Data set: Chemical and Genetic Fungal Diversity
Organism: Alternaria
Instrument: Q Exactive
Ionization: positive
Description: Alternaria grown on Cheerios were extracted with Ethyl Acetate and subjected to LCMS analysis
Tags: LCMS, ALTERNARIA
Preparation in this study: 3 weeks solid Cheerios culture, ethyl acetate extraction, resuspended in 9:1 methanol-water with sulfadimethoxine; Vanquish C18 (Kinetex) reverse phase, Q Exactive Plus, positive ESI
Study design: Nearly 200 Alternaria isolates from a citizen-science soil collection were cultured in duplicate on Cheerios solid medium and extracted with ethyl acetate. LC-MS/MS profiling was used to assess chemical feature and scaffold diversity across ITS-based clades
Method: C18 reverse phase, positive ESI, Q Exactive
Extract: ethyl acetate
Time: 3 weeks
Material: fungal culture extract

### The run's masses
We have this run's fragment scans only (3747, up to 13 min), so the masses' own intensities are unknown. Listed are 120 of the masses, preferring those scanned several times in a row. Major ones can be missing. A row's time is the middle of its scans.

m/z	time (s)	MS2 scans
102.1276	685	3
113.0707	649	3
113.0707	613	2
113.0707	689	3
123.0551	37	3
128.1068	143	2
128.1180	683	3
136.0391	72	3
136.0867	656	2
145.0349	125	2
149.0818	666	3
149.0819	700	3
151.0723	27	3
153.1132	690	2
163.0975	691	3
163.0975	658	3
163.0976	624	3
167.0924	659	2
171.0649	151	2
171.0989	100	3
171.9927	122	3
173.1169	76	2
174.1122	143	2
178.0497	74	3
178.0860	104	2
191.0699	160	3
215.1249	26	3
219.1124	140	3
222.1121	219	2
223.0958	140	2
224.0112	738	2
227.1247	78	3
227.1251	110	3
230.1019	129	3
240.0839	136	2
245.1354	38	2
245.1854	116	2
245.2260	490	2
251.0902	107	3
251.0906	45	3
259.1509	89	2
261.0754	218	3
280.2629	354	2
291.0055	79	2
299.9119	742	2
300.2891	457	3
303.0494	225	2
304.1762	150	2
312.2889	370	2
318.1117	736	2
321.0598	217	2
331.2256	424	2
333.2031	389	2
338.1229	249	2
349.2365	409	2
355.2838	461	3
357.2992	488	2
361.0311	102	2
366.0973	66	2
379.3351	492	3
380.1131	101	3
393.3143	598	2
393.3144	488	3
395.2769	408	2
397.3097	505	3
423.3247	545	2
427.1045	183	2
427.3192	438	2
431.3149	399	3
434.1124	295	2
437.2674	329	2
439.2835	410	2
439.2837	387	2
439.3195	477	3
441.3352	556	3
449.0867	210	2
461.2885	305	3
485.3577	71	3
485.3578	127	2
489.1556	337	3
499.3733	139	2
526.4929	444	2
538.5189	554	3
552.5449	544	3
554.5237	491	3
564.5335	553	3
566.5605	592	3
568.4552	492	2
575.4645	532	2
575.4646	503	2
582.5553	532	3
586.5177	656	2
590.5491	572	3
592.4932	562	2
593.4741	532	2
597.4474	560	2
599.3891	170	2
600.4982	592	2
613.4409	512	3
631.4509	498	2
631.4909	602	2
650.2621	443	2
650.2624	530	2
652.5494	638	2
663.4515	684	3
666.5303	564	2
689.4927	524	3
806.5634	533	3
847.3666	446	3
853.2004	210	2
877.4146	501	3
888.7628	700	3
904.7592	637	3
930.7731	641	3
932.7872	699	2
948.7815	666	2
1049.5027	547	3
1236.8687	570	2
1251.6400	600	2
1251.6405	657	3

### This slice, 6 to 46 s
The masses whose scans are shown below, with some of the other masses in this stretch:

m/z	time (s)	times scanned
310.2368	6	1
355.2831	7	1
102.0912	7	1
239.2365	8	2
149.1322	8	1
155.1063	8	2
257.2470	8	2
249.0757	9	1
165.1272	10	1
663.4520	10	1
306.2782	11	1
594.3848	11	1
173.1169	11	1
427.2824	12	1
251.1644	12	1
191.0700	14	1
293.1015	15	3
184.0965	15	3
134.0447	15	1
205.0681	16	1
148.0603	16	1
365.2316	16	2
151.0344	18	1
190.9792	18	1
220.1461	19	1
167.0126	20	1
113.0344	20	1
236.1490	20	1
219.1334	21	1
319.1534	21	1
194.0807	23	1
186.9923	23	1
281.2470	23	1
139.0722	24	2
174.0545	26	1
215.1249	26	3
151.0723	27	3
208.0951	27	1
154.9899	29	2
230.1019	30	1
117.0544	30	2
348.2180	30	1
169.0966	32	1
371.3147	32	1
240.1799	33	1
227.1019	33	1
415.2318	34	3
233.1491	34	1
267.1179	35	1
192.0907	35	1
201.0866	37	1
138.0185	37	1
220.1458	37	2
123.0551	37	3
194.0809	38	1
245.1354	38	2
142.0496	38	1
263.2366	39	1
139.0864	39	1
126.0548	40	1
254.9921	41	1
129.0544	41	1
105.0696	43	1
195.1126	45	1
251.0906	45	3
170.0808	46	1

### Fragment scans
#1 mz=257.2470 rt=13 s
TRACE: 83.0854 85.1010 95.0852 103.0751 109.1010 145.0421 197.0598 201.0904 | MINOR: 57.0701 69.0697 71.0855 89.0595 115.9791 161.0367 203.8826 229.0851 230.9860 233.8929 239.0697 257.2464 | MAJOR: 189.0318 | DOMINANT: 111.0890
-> Ion formula probably C16H33O2+. Much of the strong signal is not assigned to this ion.

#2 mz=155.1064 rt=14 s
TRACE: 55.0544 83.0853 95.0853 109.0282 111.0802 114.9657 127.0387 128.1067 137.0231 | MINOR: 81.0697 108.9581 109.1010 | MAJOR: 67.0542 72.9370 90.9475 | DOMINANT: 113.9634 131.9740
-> Ion C9H15O2+, likely [M+H]+ of C9H14O2; structure open. Much of the strong signal is not assigned to this ion.

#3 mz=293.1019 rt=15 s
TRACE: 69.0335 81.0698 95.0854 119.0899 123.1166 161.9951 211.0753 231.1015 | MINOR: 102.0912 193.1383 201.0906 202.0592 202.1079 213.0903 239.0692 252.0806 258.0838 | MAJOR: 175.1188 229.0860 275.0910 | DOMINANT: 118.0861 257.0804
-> [M+H]+ of C15H16O6; a weak lead is Altenuene, COc1cc(O)c2c(c1)C1=CC(O)C(O)CC1(C)OC2=O or something close to it. Estimated probability 0.67.
Chance of each structure for C15H16O6 [M+H]+:
- Altenuene, COc1cc(O)c2c(c1)C1=CC(O)C(O)CC1(C)OC2=O: 0.25
- not listed: 0.75
Fragment ions:
- 81.0698 C6H9+
- 201.0906 C13H13O2+ loss of C2H4O4
- 211.0753 C14H11O2+
- 213.0903 C14H13O2+ loss of CH4O4
- 229.0860 C14H13O3+ loss of CH2O2 + H2O
- 231.1015 C14H15O3+ loss of CH2O3
- 239.0692 C15H11O3+ loss of 3 H2O
- 257.0804 C15H13O4+ loss of 2 H2O
- 275.0910 C15H15O5+ loss of H2O

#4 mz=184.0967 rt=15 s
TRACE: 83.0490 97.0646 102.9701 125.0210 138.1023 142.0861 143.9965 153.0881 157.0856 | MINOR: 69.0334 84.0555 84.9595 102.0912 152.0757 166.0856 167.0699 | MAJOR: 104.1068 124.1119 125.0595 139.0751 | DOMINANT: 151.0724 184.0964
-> The ion is C9H14NO3+.

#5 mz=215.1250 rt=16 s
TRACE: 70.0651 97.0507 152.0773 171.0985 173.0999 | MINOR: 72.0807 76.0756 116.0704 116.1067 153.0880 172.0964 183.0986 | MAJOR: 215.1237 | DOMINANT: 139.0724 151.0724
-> [M+H]+ of C7H14N6O2; best candidate, uncertain: 2-N,4-N-bis(methoxymethyl)-1,3,5-triazine-2,4,6-triamine, COCNc1nc(N)nc(NCOC)n1. Estimated probability 0.67. Class: Triazines.
Chance of each structure for C7H14N6O2 [M+H]+:
- 2-N,4-N-bis(methoxymethyl)-1,3,5-triazine-2,4,6-triamine, COCNc1nc(N)nc(NCOC)n1: 0.67
- 2-N,2-N-bis(methoxymethyl)-1,3,5-triazine-2,4,6-triamine, COCN(COC)c1nc(N)nc(N)n1: 0.10
- not listed: 0.23
Fragment ions:
- 72.0807 C4H10N+
- 76.0756 C3H10NO+
- 183.0986 C6H11N6O+ loss of CH4O
- 215.1237 C7H15N6O2+ (precursor)

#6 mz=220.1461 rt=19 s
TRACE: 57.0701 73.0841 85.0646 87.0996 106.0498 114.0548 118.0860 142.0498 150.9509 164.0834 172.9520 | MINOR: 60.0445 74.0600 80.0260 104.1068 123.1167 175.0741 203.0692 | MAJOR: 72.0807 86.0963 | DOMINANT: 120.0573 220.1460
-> Ion C11H23ClNO+, likely [M+H]+ of C11H22ClNO; structure open. Estimated probability 0.74.
Chance of each structure for C11H22ClNO [M+H]+:
- CC1(C)CC(O)CC(C)(C)N1CCCl (in silico): 0.13
- not listed: 0.87
Fragment ions:
- 57.0701 C4H9+
- 60.0445 C2H6NO+
- 72.0807 C4H10N+
- 74.0600 C3H8NO+
- 80.0260 C2H7ClN+
- 85.0646 C5H9O+
- 86.0963 C5H12N+
- 104.1068 C5H14NO+
- 120.0573 C5H11ClN+
- 123.1167 C9H15+
- 164.0834 C7H15ClNO+ loss of C4H8
- 220.1460 C11H23ClNO+ (precursor)

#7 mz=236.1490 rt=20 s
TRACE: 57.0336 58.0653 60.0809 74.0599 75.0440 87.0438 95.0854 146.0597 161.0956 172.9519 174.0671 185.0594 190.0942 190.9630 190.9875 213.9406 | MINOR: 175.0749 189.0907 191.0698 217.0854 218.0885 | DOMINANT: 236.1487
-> Ion formula probably C10H22NO5+. This ion alone may not settle the call.

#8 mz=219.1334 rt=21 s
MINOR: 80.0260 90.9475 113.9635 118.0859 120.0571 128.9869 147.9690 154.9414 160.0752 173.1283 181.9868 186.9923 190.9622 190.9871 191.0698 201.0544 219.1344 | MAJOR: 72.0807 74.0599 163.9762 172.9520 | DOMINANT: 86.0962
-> Ion C9H19N2O4+, likely [M+H]+ of C9H18N2O4; structure open. Estimated probability 0.87. Class: Carboxylic acids and derivatives. A better scan would help confirm this.
Fragment ions:
- 72.0807 C4H10N+
- 74.0599 C3H8NO+
- 86.0962 C5H12N+
- 118.0859 C5H12NO2+
- 120.0571 C8H8O+•
- 173.1283 C8H17N2O2+ loss of CH2O2
- 219.1344 C9H19N2O4+ (precursor)

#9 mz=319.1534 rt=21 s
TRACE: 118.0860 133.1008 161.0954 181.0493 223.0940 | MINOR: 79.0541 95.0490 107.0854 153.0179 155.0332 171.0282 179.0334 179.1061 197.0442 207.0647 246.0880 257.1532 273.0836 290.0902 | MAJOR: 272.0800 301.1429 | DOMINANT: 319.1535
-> Losses from the precursor: H2O to 301.1429. Fragments with one fitting formula: 133.1008 C10H13+, 118.0860 C5H12NO2+, 107.0854 C8H11+, 95.0490 C6H7O+, 79.0541 C6H7+.

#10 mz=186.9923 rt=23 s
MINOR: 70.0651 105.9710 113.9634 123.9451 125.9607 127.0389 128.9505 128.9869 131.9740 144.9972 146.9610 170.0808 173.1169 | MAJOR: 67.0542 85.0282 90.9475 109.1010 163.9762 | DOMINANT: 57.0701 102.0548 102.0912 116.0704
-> No confident match or formula.

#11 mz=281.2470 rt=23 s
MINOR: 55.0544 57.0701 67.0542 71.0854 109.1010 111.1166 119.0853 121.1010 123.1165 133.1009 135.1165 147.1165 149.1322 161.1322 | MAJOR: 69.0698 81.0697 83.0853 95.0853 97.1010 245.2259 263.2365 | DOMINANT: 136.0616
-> The ion is C18H33O2+. Estimated probability 1.00.
Fragment ions:
- 55.0544 C4H7+
- 57.0701 C4H9+
- 67.0542 C5H7+
- 69.0698 C5H9+
- 71.0854 C5H11+
- 81.0697 C6H9+
- 83.0853 C6H11+
- 95.0853 C7H11+
- 97.1010 C7H13+
- 109.1010 C8H13+
- 111.1166 C8H15+
- 119.0853 C9H11+
- 123.1165 C9H15+
- 133.1009 C10H13+
- 135.1165 C10H15+
- 147.1165 C11H15+
- 149.1322 C11H17+
- 245.2259 C18H29+ loss of 2 H2O
- 263.2365 C18H31O+ loss of H2O

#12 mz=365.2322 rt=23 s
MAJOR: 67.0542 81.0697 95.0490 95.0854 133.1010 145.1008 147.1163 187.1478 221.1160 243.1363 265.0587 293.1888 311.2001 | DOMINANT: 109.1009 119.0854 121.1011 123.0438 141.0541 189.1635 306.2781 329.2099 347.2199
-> Ion C21H33O5+, likely [M+H]+ of C21H32O5; structure open. Estimated probability 0.79. Class: Prenol lipids.
Fragment ions:
- 67.0542 C5H7+
- 81.0697 C6H9+
- 95.0490 C6H7O+
- 95.0854 C7H11+
- 109.1009 C8H13+
- 119.0854 C9H11+
- 123.0438 C7H7O2+
- 133.1010 C10H13+
- 141.0541 C7H9O3+
- 145.1008 C11H13+
- 147.1163 C11H15+
- 187.1478 C14H19+
- 189.1635 C14H21+
- 221.1160 C13H17O3+
- 293.1888 C21H25O+
- 311.2001 C21H27O2+ loss of 3 H2O
- 329.2099 C21H29O3+ loss of 2 H2O
- 347.2199 C21H31O4+ loss of H2O

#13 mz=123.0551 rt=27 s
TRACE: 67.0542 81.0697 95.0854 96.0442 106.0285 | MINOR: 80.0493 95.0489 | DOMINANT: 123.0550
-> The ion is C6H7N2O+. Estimated probability 1.00. Class: Pyridines and derivatives.
Fragment ions:
- 67.0542 C5H7+ loss of CN2O
- 80.0493 C5H6N+ loss of HNCO
- 96.0442 C5H6NO+ loss of HCN
- 106.0285 C6H4NO+ loss of NH3
- 123.0550 C6H7N2O+ (precursor)

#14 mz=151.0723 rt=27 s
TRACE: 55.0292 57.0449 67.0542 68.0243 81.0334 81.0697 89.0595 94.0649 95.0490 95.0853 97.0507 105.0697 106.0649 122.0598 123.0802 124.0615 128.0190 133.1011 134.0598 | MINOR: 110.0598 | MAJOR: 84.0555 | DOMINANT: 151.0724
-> Fragments with one fitting formula: 122.0598 C7H8NO+, 110.0598 C6H8NO+, 106.0649 C7H8N+, 97.0507 C3H5N4+, 95.0853 C7H11+, 95.0490 C6H7O+, 94.0649 C6H8N+, 89.0595 C4H9O2+, 84.0555 C3H6N3+, 81.0697 C6H9+, 81.0334 C5H5O+, 68.0243 C2H2N3+, 67.0542 C5H7+, 57.0449 C2H5N2+.

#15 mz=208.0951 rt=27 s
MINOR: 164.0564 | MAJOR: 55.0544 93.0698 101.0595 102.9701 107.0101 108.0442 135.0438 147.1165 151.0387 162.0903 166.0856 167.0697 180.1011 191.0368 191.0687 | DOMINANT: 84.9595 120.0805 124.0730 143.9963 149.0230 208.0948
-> Losses from the precursor: CO to 180.1011, C2H2O to 166.0856, CH2O2 to 162.0903, C3H9N to 149.0230. Fragments with one fitting formula: 164.0564 C6H6N5O+, 120.0805 C8H10N+, 108.0442 C6H6NO+, 101.0595 C5H9O2+, 93.0698 C7H9+, 55.0544 C4H7+.

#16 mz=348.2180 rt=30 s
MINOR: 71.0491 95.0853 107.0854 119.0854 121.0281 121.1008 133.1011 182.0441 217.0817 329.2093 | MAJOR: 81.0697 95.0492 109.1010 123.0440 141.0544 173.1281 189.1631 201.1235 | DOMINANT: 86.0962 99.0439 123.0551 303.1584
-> Fragments with one fitting formula: 141.0544 C7H9O3+, 133.1011 C10H13+, 123.0551 C6H7N2O+, 123.0440 C7H7O2+, 119.0854 C9H11+, 109.1010 C8H13+, 107.0854 C8H11+, 99.0439 C5H7O2+, 95.0853 C7H11+, 95.0492 C6H7O+, 86.0962 C5H12N+, 81.0697 C6H9+, 71.0491 C4H7O+.

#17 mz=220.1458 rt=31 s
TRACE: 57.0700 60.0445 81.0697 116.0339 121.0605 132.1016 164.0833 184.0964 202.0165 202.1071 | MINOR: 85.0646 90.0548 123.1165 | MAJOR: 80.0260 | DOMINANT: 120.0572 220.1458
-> Ion C11H23ClNO+, likely [M+H]+ of C11H22ClNO; structure open. Estimated probability 0.80. Class: Piperidines.
Chance of each structure for C11H22ClNO [M+H]+:
- CC1(C)CC(O)CC(C)(C)N1CCCl (in silico): 0.18
- not listed: 0.82
Fragment ions:
- 80.0260 C2H7ClN+
- 85.0646 C5H9O+
- 120.0572 C5H11ClN+
- 123.1165 C9H15+
- 164.0833 C7H15ClNO+ loss of C4H8
- 220.1458 C11H23ClNO+ (precursor)

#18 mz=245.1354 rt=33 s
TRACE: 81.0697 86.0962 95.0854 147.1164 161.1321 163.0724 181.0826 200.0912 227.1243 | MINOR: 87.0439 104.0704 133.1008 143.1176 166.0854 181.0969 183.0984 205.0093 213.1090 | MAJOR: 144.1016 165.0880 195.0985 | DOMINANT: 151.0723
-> Ion formula probably C8H17N6O3+. A better scan would help confirm this. Estimated probability 0.65.
Chance of each structure for C8H16N6O3 [M+H]+:
- COCNc1nc(NCO)nc(NCOC)n1: 0.25
- COCN(COC)c1nc(N)nc(NCO)n1: 0.11
- not listed: 0.64
Fragment ions:
- 86.0962 C5H12N+
- 87.0439 C4H7O2+
- 104.0704 C4H10NO2+
- 163.0724 C6H7N6+
- 165.0880 C6H9N6+
- 181.0826 C6H9N6O+
- 195.0985 C7H11N6O+
- 213.1090 C7H13N6O2+ loss of CH4O
- 227.1243 C8H15N6O2+ loss of H2O

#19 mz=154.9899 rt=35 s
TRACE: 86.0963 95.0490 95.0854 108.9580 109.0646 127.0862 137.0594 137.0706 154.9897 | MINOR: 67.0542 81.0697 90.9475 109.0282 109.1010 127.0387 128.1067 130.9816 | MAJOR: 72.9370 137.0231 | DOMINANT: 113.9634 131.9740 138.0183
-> Probably not a sample metabolite as such: iron adduct ion, FeC4H7N2O+. Estimated probability 0.92.

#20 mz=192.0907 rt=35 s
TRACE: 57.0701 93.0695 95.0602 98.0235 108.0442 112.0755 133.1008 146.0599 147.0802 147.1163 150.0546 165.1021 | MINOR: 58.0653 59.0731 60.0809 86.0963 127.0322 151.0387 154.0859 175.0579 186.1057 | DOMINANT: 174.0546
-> Fragments with one fitting formula: 86.0963 C5H12N+, 60.0809 C3H10N+, 58.0653 C3H8N+.

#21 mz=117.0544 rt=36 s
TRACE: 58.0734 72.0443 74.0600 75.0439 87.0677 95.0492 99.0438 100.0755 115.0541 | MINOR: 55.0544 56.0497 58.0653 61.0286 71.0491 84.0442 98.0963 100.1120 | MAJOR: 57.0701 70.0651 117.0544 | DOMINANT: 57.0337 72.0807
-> Losses from the precursor: C2H4O2 to 57.0337. Fragments with one fitting formula: 71.0491 C4H7O+, 61.0286 C2H5O2+, 57.0701 C4H9+, 57.0337 C3H5O+, 56.0497 C3H6N+, 55.0544 C4H7+.

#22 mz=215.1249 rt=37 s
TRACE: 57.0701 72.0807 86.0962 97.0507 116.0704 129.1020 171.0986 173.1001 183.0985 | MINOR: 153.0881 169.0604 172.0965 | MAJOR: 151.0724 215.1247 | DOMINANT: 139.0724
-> [M+H]+ of C7H14N6O2; best candidate, uncertain: 2-N,4-N-bis(methoxymethyl)-1,3,5-triazine-2,4,6-triamine, COCNc1nc(N)nc(NCOC)n1. Estimated probability 0.66. Class: Triazines.
Chance of each structure for C7H14N6O2 [M+H]+:
- 2-N,4-N-bis(methoxymethyl)-1,3,5-triazine-2,4,6-triamine, COCNc1nc(N)nc(NCOC)n1: 0.66
- 2-N,2-N-bis(methoxymethyl)-1,3,5-triazine-2,4,6-triamine, COCN(COC)c1nc(N)nc(N)n1: 0.10
- not listed: 0.24

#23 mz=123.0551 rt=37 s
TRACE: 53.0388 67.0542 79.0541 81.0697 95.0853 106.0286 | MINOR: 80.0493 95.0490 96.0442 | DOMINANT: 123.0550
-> The ion is C6H7N2O+.

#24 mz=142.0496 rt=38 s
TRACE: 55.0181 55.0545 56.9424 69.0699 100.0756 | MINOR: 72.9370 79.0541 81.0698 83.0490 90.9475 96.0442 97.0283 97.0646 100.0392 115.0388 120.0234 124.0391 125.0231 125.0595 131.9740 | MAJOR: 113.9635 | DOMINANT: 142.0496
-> The ion is C6H8NO3+. A better scan would help confirm this.

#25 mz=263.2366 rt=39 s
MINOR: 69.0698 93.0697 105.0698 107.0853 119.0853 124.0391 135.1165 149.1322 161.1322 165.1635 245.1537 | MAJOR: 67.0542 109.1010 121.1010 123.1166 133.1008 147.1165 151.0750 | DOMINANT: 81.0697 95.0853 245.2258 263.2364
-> The ion is C18H31O+. Estimated probability 1.00. Class: Fatty Acyls.
Fragment ions:
- 67.0542 C5H7+
- 69.0698 C5H9+
- 81.0697 C6H9+
- 93.0697 C7H9+
- 95.0853 C7H11+
- 105.0698 C8H9+
- 107.0853 C8H11+
- 109.1010 C8H13+
- 119.0853 C9H11+
- 123.1166 C9H15+
- 133.1008 C10H13+
- 135.1165 C10H15+
- 147.1165 C11H15+
- 149.1322 C11H17+
- 161.1322 C12H17+
- 165.1635 C12H21+ loss of C6H10O
- 245.2258 C18H29+ loss of H2O
- 263.2364 C18H31O+ (precursor)

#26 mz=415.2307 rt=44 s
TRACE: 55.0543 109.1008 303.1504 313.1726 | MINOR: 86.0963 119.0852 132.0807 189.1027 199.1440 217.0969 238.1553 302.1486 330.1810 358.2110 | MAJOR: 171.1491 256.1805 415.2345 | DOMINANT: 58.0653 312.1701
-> Fragments with one fitting formula: 171.1491 C9H19N2O+, 132.0807 C9H10N+, 119.0852 C9H11+, 86.0963 C5H12N+, 58.0653 C3H8N+.

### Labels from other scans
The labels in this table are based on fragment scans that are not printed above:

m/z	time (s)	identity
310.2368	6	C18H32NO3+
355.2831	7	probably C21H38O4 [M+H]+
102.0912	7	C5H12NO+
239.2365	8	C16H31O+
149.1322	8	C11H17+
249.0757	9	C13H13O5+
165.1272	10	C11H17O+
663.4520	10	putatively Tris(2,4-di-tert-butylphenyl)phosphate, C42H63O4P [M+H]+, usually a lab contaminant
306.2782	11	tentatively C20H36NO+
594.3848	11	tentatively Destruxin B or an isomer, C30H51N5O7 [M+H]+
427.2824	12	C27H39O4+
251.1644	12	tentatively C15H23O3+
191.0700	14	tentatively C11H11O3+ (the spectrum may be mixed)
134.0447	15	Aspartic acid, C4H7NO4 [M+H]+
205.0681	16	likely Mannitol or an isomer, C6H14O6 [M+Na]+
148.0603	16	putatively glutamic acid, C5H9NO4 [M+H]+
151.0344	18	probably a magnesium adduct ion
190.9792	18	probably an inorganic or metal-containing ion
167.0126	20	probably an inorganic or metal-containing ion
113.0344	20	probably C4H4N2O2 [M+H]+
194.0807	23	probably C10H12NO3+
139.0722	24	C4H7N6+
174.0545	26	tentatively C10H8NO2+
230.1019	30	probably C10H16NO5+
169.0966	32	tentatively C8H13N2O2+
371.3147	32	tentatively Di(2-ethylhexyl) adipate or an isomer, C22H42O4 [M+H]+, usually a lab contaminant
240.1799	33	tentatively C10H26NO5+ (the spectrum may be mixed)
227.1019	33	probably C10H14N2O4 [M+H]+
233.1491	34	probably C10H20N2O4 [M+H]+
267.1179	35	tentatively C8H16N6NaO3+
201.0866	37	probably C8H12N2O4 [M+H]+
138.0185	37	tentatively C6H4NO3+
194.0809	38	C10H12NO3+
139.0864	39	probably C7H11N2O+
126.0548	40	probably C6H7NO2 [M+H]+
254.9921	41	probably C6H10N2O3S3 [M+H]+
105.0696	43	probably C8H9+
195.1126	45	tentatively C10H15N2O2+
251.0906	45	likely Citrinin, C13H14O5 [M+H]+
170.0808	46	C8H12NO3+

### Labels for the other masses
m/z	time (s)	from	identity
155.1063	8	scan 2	probably C9H14O2 [M+H]+ (the spectrum may be mixed)
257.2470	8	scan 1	tentatively C16H33O2+ (the spectrum may be mixed)
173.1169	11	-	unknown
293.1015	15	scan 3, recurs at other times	tentatively Altenuene or an isomer, C15H16O6 [M+H]+ (perhaps background, or a peak's tail)
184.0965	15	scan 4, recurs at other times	probably C9H14NO3+ (perhaps background, or a peak's tail)
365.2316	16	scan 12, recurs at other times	probably C21H32O5 [M+H]+ (perhaps background, or a peak's tail)
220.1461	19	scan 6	probably C11H22ClNO [M+H]+
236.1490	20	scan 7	tentatively C10H22NO5+
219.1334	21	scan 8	probably C9H18N2O4 [M+H]+
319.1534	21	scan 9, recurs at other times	unknown (perhaps background, or a peak's tail)
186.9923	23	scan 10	unknown
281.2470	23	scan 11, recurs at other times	C18H33O2+ (perhaps background, or a peak's tail)
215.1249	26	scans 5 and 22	tentatively 2-N,4-N-bis(methoxymethyl)-1,3,5-triazine-2,4,6-triamine, C7H14N6O2 [M+H]+, usually a lab contaminant
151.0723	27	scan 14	unknown
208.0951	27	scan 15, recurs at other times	unknown (perhaps background, or a peak's tail)
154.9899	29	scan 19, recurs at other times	probably an iron adduct ion (perhaps background, or a peak's tail)
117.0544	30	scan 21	unknown
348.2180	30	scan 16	unknown
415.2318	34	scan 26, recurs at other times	unknown (perhaps background, or a peak's tail)
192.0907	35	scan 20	unknown
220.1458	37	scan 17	probably C11H22ClNO [M+H]+
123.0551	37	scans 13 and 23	C6H7N2O+
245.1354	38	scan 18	tentatively C8H17N6O3+
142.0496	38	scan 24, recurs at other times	probably C6H8NO3+ (perhaps background, or a peak's tail)
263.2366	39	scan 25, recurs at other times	C18H31O+ (perhaps background, or a peak's tail)
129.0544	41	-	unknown